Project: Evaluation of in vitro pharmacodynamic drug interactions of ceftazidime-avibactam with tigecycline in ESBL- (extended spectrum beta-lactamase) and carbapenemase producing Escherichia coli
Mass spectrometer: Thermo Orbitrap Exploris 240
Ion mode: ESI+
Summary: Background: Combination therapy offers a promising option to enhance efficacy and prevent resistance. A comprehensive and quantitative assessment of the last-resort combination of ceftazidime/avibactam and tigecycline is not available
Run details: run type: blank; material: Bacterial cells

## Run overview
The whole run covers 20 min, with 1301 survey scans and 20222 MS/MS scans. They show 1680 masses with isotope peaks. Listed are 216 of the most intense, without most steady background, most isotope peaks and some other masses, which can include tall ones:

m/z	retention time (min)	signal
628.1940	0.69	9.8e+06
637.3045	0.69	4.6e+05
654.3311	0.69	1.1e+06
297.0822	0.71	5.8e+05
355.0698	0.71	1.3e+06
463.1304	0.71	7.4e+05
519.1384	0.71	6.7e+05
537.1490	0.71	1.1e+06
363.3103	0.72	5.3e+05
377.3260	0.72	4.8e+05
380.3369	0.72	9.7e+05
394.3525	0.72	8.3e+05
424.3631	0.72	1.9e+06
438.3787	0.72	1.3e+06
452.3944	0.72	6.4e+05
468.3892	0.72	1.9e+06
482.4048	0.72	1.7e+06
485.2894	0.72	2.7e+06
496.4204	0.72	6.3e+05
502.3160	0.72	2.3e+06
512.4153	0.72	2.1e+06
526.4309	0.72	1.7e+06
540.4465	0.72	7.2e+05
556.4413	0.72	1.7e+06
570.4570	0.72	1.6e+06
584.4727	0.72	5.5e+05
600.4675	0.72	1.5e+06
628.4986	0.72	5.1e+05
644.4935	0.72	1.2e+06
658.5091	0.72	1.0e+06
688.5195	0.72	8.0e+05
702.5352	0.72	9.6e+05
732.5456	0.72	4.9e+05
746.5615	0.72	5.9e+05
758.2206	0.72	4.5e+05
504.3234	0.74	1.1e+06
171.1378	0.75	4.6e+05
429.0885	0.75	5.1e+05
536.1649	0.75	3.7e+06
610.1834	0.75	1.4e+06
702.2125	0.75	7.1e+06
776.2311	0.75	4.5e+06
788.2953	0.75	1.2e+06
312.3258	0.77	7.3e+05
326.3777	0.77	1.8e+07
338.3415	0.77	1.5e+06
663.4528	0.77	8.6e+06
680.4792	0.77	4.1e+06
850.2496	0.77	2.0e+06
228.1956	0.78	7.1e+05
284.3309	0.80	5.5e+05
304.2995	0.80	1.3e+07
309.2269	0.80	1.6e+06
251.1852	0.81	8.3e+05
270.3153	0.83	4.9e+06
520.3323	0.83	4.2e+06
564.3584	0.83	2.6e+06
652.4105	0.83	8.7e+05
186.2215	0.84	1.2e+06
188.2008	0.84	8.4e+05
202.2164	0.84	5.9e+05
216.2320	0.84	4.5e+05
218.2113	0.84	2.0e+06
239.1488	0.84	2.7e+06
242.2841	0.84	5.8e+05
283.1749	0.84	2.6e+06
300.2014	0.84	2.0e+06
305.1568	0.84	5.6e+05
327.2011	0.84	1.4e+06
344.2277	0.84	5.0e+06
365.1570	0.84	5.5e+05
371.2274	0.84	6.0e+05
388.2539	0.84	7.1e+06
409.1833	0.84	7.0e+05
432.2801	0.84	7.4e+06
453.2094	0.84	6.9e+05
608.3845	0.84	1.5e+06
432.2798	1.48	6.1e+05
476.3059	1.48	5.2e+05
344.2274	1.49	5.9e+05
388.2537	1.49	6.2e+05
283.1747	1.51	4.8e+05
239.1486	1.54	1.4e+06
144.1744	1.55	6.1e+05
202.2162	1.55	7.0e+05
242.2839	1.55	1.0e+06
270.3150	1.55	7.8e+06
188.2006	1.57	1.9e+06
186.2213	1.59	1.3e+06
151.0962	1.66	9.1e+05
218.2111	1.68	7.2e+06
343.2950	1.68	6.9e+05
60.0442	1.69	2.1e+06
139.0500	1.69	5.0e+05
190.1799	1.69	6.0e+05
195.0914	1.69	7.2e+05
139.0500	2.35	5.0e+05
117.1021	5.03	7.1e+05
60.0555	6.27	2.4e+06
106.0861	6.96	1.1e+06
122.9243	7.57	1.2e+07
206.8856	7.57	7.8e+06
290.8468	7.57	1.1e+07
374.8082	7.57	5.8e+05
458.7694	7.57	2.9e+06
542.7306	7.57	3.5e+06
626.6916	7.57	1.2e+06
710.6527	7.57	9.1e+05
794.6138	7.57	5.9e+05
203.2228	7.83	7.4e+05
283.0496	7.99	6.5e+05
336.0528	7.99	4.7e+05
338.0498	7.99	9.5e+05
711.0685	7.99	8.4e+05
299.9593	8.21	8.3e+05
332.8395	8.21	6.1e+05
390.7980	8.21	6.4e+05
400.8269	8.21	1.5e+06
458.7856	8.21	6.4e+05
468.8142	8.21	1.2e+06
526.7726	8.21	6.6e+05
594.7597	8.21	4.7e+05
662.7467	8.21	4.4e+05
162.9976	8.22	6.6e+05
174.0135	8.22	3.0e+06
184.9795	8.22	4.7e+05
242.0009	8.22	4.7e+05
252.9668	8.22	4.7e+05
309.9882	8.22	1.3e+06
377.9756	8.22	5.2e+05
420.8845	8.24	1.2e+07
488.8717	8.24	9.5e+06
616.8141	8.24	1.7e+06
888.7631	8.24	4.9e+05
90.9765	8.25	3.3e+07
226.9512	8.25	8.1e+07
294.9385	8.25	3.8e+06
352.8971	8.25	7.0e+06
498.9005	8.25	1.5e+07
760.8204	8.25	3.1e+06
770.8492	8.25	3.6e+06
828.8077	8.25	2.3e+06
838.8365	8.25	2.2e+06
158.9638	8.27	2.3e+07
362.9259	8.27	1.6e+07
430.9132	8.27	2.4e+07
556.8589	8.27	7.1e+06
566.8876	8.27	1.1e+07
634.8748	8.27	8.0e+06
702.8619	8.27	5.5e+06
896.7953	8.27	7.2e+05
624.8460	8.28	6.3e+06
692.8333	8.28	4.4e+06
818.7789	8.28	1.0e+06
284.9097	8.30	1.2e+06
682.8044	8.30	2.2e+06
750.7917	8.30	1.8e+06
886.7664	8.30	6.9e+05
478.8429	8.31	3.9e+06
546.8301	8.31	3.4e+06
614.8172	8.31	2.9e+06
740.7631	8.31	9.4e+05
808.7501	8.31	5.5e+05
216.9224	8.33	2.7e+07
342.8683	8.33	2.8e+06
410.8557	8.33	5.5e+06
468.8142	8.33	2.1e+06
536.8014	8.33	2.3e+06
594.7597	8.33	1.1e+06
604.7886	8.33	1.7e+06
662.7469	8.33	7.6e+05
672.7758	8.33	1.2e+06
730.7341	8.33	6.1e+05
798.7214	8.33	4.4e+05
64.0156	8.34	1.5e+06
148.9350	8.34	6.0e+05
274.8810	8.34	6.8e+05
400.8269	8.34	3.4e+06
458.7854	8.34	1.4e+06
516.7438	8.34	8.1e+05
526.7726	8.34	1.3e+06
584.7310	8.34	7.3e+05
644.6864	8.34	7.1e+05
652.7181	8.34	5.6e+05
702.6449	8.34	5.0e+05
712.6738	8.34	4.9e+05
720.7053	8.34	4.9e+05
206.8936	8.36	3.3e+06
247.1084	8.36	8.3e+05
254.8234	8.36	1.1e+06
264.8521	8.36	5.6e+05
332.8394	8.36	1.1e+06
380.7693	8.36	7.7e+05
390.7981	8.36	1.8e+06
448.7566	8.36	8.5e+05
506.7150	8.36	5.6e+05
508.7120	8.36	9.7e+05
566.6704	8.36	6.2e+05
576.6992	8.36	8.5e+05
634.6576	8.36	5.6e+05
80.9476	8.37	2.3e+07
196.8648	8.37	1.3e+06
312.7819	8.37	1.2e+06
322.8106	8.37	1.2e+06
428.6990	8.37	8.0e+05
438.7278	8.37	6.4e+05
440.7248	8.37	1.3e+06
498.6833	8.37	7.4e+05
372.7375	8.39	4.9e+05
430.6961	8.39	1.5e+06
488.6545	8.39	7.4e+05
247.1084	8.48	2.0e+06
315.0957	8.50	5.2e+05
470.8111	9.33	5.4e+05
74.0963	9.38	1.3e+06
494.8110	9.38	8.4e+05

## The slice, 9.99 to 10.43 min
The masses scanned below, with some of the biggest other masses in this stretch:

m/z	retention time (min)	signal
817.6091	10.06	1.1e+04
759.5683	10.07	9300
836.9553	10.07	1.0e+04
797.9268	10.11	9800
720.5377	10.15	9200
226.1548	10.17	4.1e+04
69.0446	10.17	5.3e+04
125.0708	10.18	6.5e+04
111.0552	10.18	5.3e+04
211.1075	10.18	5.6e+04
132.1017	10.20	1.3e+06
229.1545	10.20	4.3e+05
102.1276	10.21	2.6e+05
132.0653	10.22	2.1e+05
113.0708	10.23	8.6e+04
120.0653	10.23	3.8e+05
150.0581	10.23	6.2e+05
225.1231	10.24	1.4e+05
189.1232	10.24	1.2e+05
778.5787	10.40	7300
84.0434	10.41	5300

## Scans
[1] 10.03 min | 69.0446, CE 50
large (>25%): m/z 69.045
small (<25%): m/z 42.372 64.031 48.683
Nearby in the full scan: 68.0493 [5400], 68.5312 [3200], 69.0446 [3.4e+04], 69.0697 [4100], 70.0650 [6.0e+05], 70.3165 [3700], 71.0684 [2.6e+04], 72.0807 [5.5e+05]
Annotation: Composition C3H5N2+; not identified further. May be an in-source fragment.

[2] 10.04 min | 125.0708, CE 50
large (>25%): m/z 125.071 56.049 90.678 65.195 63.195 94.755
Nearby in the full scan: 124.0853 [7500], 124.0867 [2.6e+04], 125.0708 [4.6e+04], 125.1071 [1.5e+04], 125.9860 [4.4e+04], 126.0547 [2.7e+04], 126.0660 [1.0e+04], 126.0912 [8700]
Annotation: Ion formula probably C6H9N2O+. This scan alone may not settle the call.

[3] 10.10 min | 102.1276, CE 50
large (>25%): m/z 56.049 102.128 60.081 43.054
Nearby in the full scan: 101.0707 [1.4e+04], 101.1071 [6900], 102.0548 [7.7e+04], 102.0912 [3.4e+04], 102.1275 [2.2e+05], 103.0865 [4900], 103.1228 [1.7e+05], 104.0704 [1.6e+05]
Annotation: Mass differences fit C3H6 to 60.081, C3H9N to 43.054. Fragments: 60.081 C3H10N+, 43.054 C3H7+. Composition C6H16N+; not identified further.

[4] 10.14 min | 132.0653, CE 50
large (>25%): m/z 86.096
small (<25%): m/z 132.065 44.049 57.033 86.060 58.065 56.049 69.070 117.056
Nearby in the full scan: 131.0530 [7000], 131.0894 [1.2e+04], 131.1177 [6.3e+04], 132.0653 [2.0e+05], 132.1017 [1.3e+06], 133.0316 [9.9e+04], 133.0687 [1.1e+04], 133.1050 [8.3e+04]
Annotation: Fragments: 86.060 C4H8NO+, 57.033 C3H5O+, 44.049 C2H6N+. Composition C5H10NO3+; not identified further. Much of the strong signal is not assigned to this ion. The spectrum may be mixed.

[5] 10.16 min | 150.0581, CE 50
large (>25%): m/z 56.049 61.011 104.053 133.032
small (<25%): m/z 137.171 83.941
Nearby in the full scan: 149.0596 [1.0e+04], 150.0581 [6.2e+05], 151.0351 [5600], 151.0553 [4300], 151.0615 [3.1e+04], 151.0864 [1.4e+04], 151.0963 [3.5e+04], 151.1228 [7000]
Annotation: Mass differences fit NH3 to 133.032, CH2O2 to 104.053. Assigned product ions: 104.053 C4H10NS+, 61.011 C2H5S+, 56.049 C3H6N+. [M+H]+ of C5H11NO2S, probably Methionine, CSCCC(N)C(=O)O. Class: Carboxylic acids and derivatives.
Candidates for C5H11NO2S [M+H]+, with the chance of each: Methionine, CSCCC(N)C(=O)O, p=90% | something else, p=10%

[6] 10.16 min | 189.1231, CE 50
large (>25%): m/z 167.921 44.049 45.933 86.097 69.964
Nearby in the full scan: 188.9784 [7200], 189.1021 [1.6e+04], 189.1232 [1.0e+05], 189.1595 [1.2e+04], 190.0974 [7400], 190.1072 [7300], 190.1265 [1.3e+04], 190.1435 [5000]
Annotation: Fragment formulas: 86.097 C5H12N+, 44.049 C2H6N+. Ion formula probably C8H17N2O3+. Much of the strong signal is not assigned to this ion.

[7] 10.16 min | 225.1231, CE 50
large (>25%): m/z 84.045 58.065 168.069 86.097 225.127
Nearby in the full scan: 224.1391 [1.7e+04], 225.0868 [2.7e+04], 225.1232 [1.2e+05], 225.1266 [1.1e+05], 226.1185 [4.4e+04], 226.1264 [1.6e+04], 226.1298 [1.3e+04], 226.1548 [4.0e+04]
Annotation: Composition C11H17N2O3+; not identified further. This scan alone may not settle the call. The spectrum may be mixed.

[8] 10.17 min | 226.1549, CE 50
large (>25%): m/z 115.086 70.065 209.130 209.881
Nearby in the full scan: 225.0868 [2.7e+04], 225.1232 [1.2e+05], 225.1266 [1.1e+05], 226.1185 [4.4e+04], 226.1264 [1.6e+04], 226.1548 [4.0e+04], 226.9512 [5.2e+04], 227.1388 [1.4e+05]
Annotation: Mass differences fit NH3 to 209.130. Assigned product ions: 115.086 C5H11N2O+, 70.065 C4H8N+. Ion C11H20N3O2+, likely [M+H]+ of C11H19N3O2; structure open. The spectrum may be mixed.

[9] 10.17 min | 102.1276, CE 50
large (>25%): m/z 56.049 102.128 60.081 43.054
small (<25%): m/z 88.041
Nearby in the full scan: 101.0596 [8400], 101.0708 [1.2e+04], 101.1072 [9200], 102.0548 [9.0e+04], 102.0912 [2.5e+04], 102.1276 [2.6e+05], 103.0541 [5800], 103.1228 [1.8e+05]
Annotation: Mass differences fit C3H6 to 60.081, C3H9N to 43.054. Fragments: 60.081 C3H10N+, 43.054 C3H7+. Composition C6H16N+; not identified further.

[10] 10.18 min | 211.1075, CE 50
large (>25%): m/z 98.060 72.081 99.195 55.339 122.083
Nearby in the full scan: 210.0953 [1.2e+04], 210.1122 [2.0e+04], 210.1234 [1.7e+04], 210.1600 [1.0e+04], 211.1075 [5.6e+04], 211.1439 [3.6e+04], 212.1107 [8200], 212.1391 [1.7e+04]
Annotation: Assigned ions: 98.060 C5H8NO+, 72.081 C4H10N+. Composition C10H15N2O3+; not identified further.

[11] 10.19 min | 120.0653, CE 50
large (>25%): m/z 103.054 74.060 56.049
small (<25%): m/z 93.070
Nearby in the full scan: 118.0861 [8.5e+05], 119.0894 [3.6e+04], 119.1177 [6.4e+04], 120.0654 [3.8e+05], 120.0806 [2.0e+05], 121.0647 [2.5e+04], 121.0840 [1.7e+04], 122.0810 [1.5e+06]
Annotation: Mass differences fit CH2O2 to 74.060, CH2O2 + H2O to 56.049. Assigned ions: 74.060 C3H8NO+, 56.049 C3H6N+. Composition C4H10NO3+; not identified further.

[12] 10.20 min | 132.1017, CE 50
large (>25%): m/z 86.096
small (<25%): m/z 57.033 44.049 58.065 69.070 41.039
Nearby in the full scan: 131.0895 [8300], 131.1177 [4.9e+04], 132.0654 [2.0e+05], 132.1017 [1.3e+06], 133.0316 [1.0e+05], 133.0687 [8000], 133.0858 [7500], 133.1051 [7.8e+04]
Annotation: Mass differences fit CH2O2 to 86.096. Assigned ions: 86.096 C5H12N+, 69.070 C5H9+, 58.065 C3H8N+, 57.033 C3H5O+, 44.049 C2H6N+. [M+H]+ of C6H13NO2; probably Leucine, CC(C)CC(N)C(=O)O or a near isomer. Class: Carboxylic acids and derivatives.

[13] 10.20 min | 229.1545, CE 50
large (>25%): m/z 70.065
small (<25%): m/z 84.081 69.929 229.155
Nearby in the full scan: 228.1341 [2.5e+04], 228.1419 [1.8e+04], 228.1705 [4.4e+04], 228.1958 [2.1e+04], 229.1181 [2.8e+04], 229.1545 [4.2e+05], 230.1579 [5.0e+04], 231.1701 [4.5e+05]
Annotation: Assigned ions: 84.081 C5H10N+, 70.065 C4H8N+. Ion C11H21N2O3+, likely [M+H]+ of C11H20N2O3; structure open. Class: Carboxylic acids and derivatives.

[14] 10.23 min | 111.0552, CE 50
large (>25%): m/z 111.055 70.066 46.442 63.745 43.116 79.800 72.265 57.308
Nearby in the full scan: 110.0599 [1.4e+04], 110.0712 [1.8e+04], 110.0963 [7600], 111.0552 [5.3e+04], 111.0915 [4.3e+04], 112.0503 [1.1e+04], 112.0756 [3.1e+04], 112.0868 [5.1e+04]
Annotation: Ion formula probably C5H7N2O+. May be an in-source fragment. Much of the strong signal is not assigned to this ion.

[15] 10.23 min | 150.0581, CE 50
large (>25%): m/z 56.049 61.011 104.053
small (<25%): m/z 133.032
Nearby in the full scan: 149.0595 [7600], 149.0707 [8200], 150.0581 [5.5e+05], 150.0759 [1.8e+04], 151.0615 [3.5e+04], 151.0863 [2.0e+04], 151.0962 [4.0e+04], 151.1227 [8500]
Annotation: Fragment formulas: 104.053 C4H10NS+, 61.011 C2H5S+, 56.049 C3H6N+. [M+H]+ of C5H11NO2S: Methionine, CSCCC(N)C(=O)O. Class: Carboxylic acids and derivatives.
Candidates for C5H11NO2S [M+H]+, with the chance of each: Methionine, CSCCC(N)C(=O)O, p=90% | something else, p=10%

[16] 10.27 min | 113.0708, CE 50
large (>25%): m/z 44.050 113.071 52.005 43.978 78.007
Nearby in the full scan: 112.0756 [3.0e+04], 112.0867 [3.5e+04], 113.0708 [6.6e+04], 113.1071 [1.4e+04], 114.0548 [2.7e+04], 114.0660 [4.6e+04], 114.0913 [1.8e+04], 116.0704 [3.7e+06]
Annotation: Composition C5H9N2O+; not identified further.

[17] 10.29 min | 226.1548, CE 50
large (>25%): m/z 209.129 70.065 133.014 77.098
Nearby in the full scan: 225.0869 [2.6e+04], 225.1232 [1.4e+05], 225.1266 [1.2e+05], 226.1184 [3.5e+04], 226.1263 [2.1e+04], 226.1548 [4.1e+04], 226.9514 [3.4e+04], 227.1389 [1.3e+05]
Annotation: Assigned ions: 209.129 C11H17N2O2+, 70.065 C4H8N+. Composition C11H20N3O2+; not identified further.

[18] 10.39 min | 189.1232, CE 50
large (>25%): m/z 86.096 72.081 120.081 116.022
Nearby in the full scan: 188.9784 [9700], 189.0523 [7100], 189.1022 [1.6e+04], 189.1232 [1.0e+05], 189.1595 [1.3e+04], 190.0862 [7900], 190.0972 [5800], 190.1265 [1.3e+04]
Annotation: Assigned product ions: 86.096 C5H12N+, 72.081 C4H10N+. Composition C8H17N2O3+; not identified further. Class: Carboxylic acids and derivatives.
Candidates for C8H16N2O3 [M+H]+, with the chance of each: Gly-Ile, CCC(C)C(NC(=O)CN)C(=O)O, p=9% | Ala-Val, CC(N)C(=O)NC(C(=O)O)C(C)C, p=3% | something else, p=88%

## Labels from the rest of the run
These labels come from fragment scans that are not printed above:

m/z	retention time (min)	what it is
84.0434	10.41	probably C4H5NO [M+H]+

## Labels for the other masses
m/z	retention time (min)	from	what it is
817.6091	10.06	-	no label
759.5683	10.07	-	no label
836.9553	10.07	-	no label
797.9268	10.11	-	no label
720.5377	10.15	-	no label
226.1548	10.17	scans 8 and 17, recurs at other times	probably C11H19N3O2 [M+H]+ (the spectrum may be mixed) (perhaps background, or a peak's tail)
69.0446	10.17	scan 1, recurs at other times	probably C3H5N2+ (perhaps background, or a peak's tail)
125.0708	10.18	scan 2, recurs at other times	tentatively C6H9N2O+ (perhaps background, or a peak's tail)
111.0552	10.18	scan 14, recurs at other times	tentatively C5H7N2O+ (the spectrum may be mixed) (perhaps background, or a peak's tail)
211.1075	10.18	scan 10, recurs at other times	C10H15N2O3+ (perhaps background, or a peak's tail)
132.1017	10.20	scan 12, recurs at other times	likely Leucine or an isomer, C6H13NO2 [M+H]+ (perhaps background, or a peak's tail)
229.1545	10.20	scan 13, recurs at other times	probably C11H20N2O3 [M+H]+ (perhaps background, or a peak's tail)
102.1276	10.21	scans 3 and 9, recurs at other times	probably C6H16N+ (perhaps background, or a peak's tail)
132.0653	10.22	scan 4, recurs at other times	probably C5H10NO3+ (the spectrum may be mixed) (perhaps background, or a peak's tail)
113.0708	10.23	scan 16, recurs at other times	C5H9N2O+ (perhaps background, or a peak's tail)
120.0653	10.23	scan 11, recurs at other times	probably C4H10NO3+ (perhaps background, or a peak's tail)
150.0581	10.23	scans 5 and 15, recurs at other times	likely Methionine, C5H11NO2S [M+H]+ (perhaps background, or a peak's tail)
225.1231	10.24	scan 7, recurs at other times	probably C11H17N2O3+ (the spectrum may be mixed) (perhaps background, or a peak's tail)
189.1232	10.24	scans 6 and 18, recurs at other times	tentatively C8H17N2O3+ (the spectrum may be mixed) (perhaps background, or a peak's tail)
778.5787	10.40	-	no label